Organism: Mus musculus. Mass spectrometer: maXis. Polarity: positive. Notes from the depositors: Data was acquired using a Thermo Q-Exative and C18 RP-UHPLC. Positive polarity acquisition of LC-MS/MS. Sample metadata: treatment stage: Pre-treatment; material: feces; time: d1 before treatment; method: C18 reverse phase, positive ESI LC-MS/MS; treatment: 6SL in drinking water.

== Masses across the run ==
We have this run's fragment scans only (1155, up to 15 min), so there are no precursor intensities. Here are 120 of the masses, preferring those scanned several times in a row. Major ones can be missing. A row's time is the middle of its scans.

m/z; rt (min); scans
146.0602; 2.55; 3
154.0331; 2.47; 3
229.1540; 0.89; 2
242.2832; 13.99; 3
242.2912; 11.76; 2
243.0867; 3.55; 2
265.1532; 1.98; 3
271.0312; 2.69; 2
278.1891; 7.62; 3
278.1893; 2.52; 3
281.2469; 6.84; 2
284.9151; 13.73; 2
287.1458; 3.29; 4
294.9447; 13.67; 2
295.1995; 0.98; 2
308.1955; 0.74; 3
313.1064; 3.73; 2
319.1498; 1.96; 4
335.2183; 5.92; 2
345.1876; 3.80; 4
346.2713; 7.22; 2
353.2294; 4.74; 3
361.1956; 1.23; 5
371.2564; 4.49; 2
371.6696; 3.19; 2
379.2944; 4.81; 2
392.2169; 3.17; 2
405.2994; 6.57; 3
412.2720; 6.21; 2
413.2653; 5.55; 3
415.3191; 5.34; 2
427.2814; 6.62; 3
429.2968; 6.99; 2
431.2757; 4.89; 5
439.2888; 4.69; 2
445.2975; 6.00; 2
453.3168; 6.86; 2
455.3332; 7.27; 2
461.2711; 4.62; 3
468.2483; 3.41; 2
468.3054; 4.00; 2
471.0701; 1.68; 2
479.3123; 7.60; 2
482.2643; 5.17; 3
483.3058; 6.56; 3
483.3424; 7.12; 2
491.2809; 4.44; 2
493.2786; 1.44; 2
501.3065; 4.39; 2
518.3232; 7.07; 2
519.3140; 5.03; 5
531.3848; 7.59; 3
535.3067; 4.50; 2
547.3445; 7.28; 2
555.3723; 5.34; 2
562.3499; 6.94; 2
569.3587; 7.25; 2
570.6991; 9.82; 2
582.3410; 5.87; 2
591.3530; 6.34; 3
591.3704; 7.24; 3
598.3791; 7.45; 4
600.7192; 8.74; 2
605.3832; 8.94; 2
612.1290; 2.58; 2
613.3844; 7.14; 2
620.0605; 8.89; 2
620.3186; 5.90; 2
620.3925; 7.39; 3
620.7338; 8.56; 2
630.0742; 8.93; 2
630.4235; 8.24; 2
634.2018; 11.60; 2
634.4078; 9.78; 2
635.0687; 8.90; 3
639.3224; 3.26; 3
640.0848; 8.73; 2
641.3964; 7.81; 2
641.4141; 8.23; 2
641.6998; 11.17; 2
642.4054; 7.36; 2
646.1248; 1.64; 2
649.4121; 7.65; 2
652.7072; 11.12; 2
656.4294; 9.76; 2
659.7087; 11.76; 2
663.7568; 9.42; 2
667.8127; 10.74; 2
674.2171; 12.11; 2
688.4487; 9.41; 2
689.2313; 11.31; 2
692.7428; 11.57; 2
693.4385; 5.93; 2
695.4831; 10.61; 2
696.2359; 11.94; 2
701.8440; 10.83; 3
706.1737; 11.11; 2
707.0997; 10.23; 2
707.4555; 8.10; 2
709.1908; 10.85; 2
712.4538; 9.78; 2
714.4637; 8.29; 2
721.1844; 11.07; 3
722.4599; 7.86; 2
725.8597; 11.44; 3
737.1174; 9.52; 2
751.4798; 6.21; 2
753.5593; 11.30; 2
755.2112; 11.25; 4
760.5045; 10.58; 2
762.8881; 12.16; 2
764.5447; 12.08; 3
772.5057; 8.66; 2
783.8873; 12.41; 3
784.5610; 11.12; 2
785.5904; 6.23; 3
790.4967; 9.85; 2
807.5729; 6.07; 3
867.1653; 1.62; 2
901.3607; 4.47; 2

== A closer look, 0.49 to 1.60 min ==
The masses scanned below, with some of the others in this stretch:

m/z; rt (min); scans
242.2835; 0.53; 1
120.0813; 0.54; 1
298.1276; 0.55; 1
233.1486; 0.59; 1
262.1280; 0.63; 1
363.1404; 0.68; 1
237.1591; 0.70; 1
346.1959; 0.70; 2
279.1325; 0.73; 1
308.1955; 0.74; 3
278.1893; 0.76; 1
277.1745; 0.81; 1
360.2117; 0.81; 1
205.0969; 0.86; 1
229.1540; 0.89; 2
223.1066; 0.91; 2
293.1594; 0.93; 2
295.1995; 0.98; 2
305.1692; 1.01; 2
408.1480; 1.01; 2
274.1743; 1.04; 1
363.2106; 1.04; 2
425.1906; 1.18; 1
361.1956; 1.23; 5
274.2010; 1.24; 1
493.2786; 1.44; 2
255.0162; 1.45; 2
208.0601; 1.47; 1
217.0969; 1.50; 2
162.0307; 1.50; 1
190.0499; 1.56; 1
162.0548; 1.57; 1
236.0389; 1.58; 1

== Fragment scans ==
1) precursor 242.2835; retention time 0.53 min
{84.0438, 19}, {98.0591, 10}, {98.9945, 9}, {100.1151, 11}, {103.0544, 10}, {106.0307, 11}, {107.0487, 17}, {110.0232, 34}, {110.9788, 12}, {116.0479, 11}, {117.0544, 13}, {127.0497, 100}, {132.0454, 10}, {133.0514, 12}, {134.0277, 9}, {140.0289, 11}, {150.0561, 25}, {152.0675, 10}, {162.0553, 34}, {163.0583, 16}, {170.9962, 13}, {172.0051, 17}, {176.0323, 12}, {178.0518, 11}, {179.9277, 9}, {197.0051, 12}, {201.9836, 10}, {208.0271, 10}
Tentative composition C16H36N+. Much of the strong signal is not assigned to this ion.

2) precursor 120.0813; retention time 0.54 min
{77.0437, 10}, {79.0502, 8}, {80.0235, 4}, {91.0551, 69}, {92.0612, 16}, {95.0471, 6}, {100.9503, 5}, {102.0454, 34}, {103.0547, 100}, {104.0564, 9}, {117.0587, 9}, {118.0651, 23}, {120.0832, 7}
Ion formula C8H10N+; adduct and structure open. (p = 1.00).
Fragment ions:
  91.0551: C7H7+
  103.0547: C8H7+

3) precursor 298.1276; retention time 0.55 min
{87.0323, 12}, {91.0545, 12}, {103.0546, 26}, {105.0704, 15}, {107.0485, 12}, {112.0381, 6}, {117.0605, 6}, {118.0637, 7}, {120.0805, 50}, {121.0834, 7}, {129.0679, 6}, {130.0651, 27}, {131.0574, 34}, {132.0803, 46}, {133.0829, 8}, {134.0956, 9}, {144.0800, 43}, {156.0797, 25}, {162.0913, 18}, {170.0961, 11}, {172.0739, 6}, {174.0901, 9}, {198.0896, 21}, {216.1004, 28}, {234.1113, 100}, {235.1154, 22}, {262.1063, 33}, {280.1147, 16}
C14H20NO6+; most likely C14H19NO6 as [M+H]+. No structure assigned. (p = 0.99). Likely class: Carboxylic acids and derivatives.
Fragment ions:
  91.0545: C7H7+
  103.0546: C8H7+
  105.0704: C8H9+
  107.0485: C7H7O+
  112.0381: C5H6NO2+
  120.0805: C8H10N+
  130.0651: C9H8N+
  132.0803: C9H10N+
  134.0956: C9H12N+
  144.0800: C10H10N+
  156.0797: C11H10N+
  162.0913: C10H12NO+
  170.0961: C12H12N+
  174.0901: C11H12NO+
  216.1004: C13H14NO2+
  234.1113: C13H16NO3+
  262.1063: C14H16NO4+
Structure candidates for C14H19NO6 [M+H]+, most likely first:
  O=C(O)C(Cc1ccccc1)NCC1(O)OCC(O)C1O (28%)
  O=CC(NC(Cc1ccccc1)C(=O)O)C(O)C(O)CO (in silico) (5%)
  O=C(O)C(Cc1ccccc1)N=CC(O)C(O)C(O)CO (in silico) (3%)
  something else (64%)

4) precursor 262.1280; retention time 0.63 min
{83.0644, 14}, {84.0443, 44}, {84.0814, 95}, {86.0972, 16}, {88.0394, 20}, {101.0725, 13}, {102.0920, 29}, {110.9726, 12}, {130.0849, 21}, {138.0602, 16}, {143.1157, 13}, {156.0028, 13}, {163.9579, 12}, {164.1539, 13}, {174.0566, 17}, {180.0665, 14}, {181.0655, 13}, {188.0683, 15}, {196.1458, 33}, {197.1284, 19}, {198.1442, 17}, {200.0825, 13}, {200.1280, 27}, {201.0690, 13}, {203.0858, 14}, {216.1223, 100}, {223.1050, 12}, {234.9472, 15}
C11H20NO6+; most likely C11H19NO6 as [M+H]+. No structure assigned.

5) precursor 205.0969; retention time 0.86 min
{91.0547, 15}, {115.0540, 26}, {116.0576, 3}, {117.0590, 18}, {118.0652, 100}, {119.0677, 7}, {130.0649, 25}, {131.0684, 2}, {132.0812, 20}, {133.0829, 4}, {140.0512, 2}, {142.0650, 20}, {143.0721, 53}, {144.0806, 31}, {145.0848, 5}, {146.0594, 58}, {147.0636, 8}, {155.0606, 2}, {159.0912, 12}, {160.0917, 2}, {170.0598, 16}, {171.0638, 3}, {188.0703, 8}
[M+H]+, C11H12N2O2, NC(Cc1c[nH]c2ccccc12)C(=O)O, Tryptophan [level 2] A positional isomer or stereoisomer could give the same spectrum. (Organoheterocyclic compounds / Indoles and derivatives).
Fragment ions:
  91.0547: C7H7+
  115.0540: C9H7+
  118.0652: C8H8N+ from *c1c[nH]c2ccccc12
  130.0649: C9H8N+ indolylmethyl (quinolinium)
  132.0812: C9H10N+ from *Cc1c[nH]c2ccccc12
  142.0650: C10H8N+
  144.0806: C10H10N+
  146.0594: C9H8NO+
  159.0912: C10H11N2+ tryptophan immonium
  170.0598: C11H8NO+
  188.0703: C11H10NO2+

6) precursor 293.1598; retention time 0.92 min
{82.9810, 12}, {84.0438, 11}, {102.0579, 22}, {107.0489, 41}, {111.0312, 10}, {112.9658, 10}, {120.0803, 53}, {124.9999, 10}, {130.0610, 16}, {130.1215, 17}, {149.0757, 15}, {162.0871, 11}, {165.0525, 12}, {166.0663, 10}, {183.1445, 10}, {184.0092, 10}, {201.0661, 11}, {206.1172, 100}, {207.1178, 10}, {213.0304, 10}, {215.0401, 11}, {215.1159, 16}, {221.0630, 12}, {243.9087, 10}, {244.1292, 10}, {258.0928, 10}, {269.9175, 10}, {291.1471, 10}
Tentative composition C14H21N4O3+. This spectrum alone may not be enough to confirm it. (p = 0.50).
Fragment ions:
  84.0438: C4H6NO+
  107.0489: C7H7O+
  120.0803: C8H10N+
  130.0610: C4H8N3O2+
  162.0871: C5H12N3O3+
  166.0663: C12H8N+
  201.0661: C11H9N2O2+
  206.1172: C12H16NO2+

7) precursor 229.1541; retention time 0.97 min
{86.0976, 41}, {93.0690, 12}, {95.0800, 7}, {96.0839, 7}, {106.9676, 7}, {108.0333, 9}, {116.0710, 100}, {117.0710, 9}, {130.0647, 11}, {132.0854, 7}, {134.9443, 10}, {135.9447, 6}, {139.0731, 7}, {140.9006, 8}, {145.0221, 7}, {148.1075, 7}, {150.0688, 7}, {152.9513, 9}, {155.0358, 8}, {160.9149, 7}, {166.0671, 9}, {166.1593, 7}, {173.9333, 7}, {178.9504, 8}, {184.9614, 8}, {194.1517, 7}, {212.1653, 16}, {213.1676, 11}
C11H21N2O3+; most likely C11H20N2O3 as [M+H]+. No structure assigned. (p = 0.78). Likely class: Carboxylic acids and derivatives.
Fragment ions:
  86.0976: C5H12N+
  93.0690: C7H9+
  116.0710: C5H10NO2+
  117.0710: C9H9+
  130.0647: C9H8N+
Structure candidates for C11H20N2O3 [M+H]+, most likely first:
  H-Ile-Pro-OH, CCC(C)C(N)C(=O)N1CCCC1C(=O)O (15%)
  Leucylproline, CC(C)CC(N)C(=O)N1CCCC1C(=O)O (5%)
  something else (80%)

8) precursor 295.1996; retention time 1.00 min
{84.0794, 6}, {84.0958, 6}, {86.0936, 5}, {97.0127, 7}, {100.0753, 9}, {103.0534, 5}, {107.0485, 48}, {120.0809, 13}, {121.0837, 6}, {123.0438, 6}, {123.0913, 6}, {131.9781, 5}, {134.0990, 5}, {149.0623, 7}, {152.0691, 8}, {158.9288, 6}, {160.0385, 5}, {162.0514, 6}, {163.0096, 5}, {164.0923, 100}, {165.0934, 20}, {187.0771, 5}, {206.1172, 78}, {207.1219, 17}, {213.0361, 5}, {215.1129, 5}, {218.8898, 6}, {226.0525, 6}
C16H27N2O3+; most likely C16H26N2O3 as [M+H]+. No structure assigned. A better scan would help confirm this. (p = 0.75).
Fragment ions:
  100.0753: C5H10NO+
  103.0534: C8H7+
  107.0485: C7H7O+
  120.0809: C8H10N+
  123.0438: C7H7O2+
  123.0913: C7H11N2+
  160.0385: C9H6NO2+
  206.1172: C12H16NO2+

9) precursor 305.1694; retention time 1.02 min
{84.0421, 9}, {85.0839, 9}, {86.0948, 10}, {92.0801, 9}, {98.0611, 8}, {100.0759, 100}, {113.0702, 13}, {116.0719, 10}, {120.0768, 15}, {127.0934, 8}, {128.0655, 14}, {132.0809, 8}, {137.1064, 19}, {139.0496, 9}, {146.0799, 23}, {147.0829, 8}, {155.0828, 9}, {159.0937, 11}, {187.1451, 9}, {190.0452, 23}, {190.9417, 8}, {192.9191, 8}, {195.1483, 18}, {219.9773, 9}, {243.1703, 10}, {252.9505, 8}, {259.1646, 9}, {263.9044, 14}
C13H25N2O6+; most likely C13H24N2O6 as [M+H]+. No structure assigned. A better scan would help confirm this. (p = 0.77).
Fragment ions:
  98.0611: C5H8NO+
  100.0759: C5H10NO+
  113.0702: C5H9N2O+
  116.0719: C5H10NO2+
  132.0809: C9H10N+
  137.1064: C8H13N2+
  139.0496: C6H7N2O2+
  146.0799: C6H12NO3+
  187.1451: C9H19N2O2+
  195.1483: C11H19N2O+
  243.1703: C12H23N2O3+
  259.1646: C12H23N2O4+

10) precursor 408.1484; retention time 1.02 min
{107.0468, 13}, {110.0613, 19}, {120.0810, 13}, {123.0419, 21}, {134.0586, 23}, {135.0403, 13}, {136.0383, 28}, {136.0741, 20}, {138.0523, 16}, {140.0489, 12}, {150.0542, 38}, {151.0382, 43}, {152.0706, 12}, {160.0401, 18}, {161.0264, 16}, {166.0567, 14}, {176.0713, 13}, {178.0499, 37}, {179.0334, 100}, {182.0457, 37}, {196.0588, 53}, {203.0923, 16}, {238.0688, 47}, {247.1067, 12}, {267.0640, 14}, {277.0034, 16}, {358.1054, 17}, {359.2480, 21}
C16H26NO11+; most likely C16H25NO11 as [M+H]+. No structure assigned. A better scan would help confirm this. (p = 0.75).
Fragment ions:
  110.0613: C6H8NO+
  120.0810: C8H10N+
  136.0383: C7H6NO2+
  140.0489: C10H6N+
  150.0542: C8H8NO2+
  151.0382: C8H7O3+
  152.0706: C8H10NO2+
  160.0401: C9H6NO2+
  176.0713: C10H10NO2+
  178.0499: C9H8NO3+
  179.0334: C9H7O4+
  182.0457: C8H8NO4+
  196.0588: C9H10NO4+
  203.0923: C9H15O5+

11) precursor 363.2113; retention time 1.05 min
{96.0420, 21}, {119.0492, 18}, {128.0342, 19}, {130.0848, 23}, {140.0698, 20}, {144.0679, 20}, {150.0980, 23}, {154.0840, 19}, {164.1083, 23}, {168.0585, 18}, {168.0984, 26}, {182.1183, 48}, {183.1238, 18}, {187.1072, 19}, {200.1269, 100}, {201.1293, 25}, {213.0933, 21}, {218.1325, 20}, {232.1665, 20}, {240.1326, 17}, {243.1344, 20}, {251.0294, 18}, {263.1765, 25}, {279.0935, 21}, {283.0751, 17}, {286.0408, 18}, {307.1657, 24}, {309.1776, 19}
Tentative composition C16H31N2O7+. A better scan would help confirm this.

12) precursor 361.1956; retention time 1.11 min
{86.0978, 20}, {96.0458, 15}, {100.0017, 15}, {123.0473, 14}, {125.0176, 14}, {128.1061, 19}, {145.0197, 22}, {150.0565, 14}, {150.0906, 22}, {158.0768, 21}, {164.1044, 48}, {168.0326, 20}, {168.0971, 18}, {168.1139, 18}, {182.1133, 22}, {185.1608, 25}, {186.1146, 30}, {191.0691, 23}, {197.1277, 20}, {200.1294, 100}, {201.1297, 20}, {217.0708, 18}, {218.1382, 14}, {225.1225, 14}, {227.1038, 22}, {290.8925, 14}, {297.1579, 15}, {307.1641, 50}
Tentative composition C16H29N2O7+. A better scan would help confirm this. (p = 0.72).
Fragment ions:
  100.0017: C3H2NO3+
  128.1061: C7H14NO+
  150.0906: C9H12NO+
  191.0691: C11H11O3+
  197.1277: C10H17N2O2+
  200.1294: C10H18NO3+
  217.0708: C9H13O6+
  218.1382: C10H20NO4+
  225.1225: C11H17N2O3+
  227.1038: C10H15N2O4+
  307.1641: C16H23N2O4+

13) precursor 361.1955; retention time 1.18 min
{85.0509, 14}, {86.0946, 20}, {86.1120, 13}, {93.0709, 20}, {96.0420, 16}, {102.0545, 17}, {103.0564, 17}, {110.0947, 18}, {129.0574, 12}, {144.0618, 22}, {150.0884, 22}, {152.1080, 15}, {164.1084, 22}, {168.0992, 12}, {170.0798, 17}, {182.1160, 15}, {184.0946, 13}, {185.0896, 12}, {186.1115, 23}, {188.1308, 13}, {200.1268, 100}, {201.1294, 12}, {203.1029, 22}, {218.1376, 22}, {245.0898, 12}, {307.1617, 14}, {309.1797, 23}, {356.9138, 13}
Tentative composition C16H29N2O7+. A better scan would help confirm this. (p = 0.88).
Fragment ions:
  93.0709: C7H9+
  102.0545: C4H8NO2+
  152.1080: C9H14NO+
  170.0798: C8H12NO3+
  186.1115: C9H16NO3+
  200.1268: C10H18NO3+
  203.1029: C8H15N2O4+
  218.1376: C10H20NO4+

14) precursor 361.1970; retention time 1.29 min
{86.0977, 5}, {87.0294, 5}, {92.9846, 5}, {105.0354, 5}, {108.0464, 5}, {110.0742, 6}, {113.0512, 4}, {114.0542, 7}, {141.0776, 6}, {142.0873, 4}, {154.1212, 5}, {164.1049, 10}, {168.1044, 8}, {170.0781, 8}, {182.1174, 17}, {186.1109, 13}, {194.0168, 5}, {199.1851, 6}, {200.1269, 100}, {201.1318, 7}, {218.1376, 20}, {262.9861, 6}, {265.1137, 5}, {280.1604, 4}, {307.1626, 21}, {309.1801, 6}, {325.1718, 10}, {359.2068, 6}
Ion formula C16H29N2O7+; adduct and structure open. A better scan would help confirm this. (p = 0.92).
Fragment ions:
  86.0977: C5H12N+
  114.0542: C5H8NO2+
  142.0873: C7H12NO2+
  154.1212: C9H16NO+
  182.1174: C10H16NO2+
  186.1109: C9H16NO3+
  200.1269: C10H18NO3+
  218.1376: C10H20NO4+

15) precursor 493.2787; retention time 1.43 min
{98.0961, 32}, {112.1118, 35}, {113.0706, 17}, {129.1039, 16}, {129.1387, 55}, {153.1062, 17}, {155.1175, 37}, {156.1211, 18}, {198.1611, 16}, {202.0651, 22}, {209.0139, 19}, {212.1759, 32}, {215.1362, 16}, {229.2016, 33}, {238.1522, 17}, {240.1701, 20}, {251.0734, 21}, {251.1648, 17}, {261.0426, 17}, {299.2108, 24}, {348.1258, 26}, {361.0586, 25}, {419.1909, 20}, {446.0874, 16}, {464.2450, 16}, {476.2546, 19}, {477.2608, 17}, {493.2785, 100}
Tentative composition C28H37N4O4+. This spectrum alone may not be enough to confirm it. (p = 0.64).
Fragment ions:
  98.0961: C6H12N+
  112.1118: C7H14N+
  113.0706: C5H9N2O+
  129.1387: C7H17N2+
  155.1175: C8H15N2O+
  198.1611: C10H20N3O+
  202.0651: C15H8N+
  212.1759: C11H22N3O+
  229.2016: C11H25N4O+
  240.1701: C12H22N3O2+
  251.1648: C15H23O3+
  299.2108: C19H27N2O+
  348.1258: C21H18NO4+
  476.2546: C28H34N3O4+
  493.2785: precursor
Structure candidates for C28H36N4O4 [M+H]+, most likely first:
  O=C1C2c3cc(ccc3OC2c2ccc(O)cc2)C2CC(O)=NCCCN1CCCCNCCCN2 (22%)
  O=C1CC2NCCCNCCCCN(CCCN1)C(=O)C=Cc1ccc(O)c(c1)Oc1ccc2cc1 (5%)
  O=C1CC2NCCCNCCCCN(CCCN1)C(=O)C1c3c(cccc32)OC1c1ccc(O)cc1 (3%)
  something else (70%)

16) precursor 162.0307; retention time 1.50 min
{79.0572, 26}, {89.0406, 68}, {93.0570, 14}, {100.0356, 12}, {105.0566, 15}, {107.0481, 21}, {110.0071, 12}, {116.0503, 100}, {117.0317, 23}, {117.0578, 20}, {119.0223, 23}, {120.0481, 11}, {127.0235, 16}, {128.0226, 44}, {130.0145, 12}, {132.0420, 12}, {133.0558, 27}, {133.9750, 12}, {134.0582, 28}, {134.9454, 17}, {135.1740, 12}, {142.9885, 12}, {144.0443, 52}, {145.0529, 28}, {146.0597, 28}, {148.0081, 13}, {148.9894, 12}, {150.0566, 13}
Unknown.

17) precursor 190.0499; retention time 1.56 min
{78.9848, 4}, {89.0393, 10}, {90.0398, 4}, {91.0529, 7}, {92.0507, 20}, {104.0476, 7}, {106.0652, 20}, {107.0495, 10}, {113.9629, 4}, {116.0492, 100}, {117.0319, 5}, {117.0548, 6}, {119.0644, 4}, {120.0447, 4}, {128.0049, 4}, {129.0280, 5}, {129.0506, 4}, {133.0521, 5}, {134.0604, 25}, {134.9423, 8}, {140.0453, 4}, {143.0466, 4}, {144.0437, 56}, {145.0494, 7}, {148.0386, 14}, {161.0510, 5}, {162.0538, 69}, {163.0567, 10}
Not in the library, but it fragments like 3-Cyano-7-hydroxycoumarin (N#Cc1cc2ccc(O)cc2oc1=O) offset by +2.0157 = +H2. Ion C10H8NO3+, neutral C10H7NO3. The scaffold is a hypothesis.
Fragment ions:
  89.0393: C7H5+
  91.0529: C7H7+
  106.0652: C7H8N+
  107.0495: C7H7O+
  116.0492: C8H6N+
  134.0604: C8H8NO+
  144.0437: C9H6NO+
  162.0538: C9H8NO2+

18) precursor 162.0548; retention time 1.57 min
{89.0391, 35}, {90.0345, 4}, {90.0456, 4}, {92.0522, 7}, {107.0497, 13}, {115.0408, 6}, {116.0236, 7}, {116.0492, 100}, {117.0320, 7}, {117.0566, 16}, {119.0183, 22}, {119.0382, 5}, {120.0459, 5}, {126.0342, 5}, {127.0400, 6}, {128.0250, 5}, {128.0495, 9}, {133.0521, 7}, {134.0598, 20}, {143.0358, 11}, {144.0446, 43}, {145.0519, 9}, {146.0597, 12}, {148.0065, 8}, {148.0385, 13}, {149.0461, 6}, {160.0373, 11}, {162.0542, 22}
Ion formula C9H8NO2+; adduct and structure open. (p = 1.00). Likely class: Quinolines and derivatives.
Fragment ions:
  89.0391: C7H5+
  107.0497: C7H7O+
  116.0492: C8H6N+
  134.0598: C8H8NO+
  144.0446: C9H6NO+
  148.0385: C8H6NO2+
  162.0542: precursor

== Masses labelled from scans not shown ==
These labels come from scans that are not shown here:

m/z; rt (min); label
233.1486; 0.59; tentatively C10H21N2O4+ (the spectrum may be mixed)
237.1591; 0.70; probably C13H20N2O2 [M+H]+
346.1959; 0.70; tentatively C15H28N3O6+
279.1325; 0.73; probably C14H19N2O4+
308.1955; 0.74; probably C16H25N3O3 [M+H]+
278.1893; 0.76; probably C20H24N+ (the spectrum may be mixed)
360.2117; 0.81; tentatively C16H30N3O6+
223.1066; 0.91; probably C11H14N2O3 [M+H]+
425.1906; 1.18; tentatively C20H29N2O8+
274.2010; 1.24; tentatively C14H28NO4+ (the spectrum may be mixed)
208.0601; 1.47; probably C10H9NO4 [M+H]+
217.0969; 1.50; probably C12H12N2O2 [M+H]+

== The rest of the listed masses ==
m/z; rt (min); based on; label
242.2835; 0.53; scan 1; tentatively C16H36N+ (the spectrum may be mixed)
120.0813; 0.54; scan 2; C8H10N+
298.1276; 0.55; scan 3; probably C14H19NO6 [M+H]+
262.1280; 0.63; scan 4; probably C11H19NO6 [M+H]+
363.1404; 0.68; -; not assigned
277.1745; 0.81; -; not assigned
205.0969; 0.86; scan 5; putatively Tryptophan, C11H12N2O2 [M+H]+
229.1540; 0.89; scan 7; probably C11H20N2O3 [M+H]+
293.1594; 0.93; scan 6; tentatively C14H21N4O3+
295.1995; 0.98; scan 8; probably C16H26N2O3 [M+H]+
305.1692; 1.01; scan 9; probably C13H24N2O6 [M+H]+
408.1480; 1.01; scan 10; probably C16H25NO11 [M+H]+
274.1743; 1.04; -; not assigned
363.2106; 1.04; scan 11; tentatively C16H31N2O7+
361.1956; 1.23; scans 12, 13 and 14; tentatively C16H29N2O7+
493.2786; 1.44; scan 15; tentatively C28H37N4O4+
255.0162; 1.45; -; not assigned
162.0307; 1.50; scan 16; not assigned
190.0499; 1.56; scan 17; C10H8NO3+
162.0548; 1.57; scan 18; C9H8NO2+
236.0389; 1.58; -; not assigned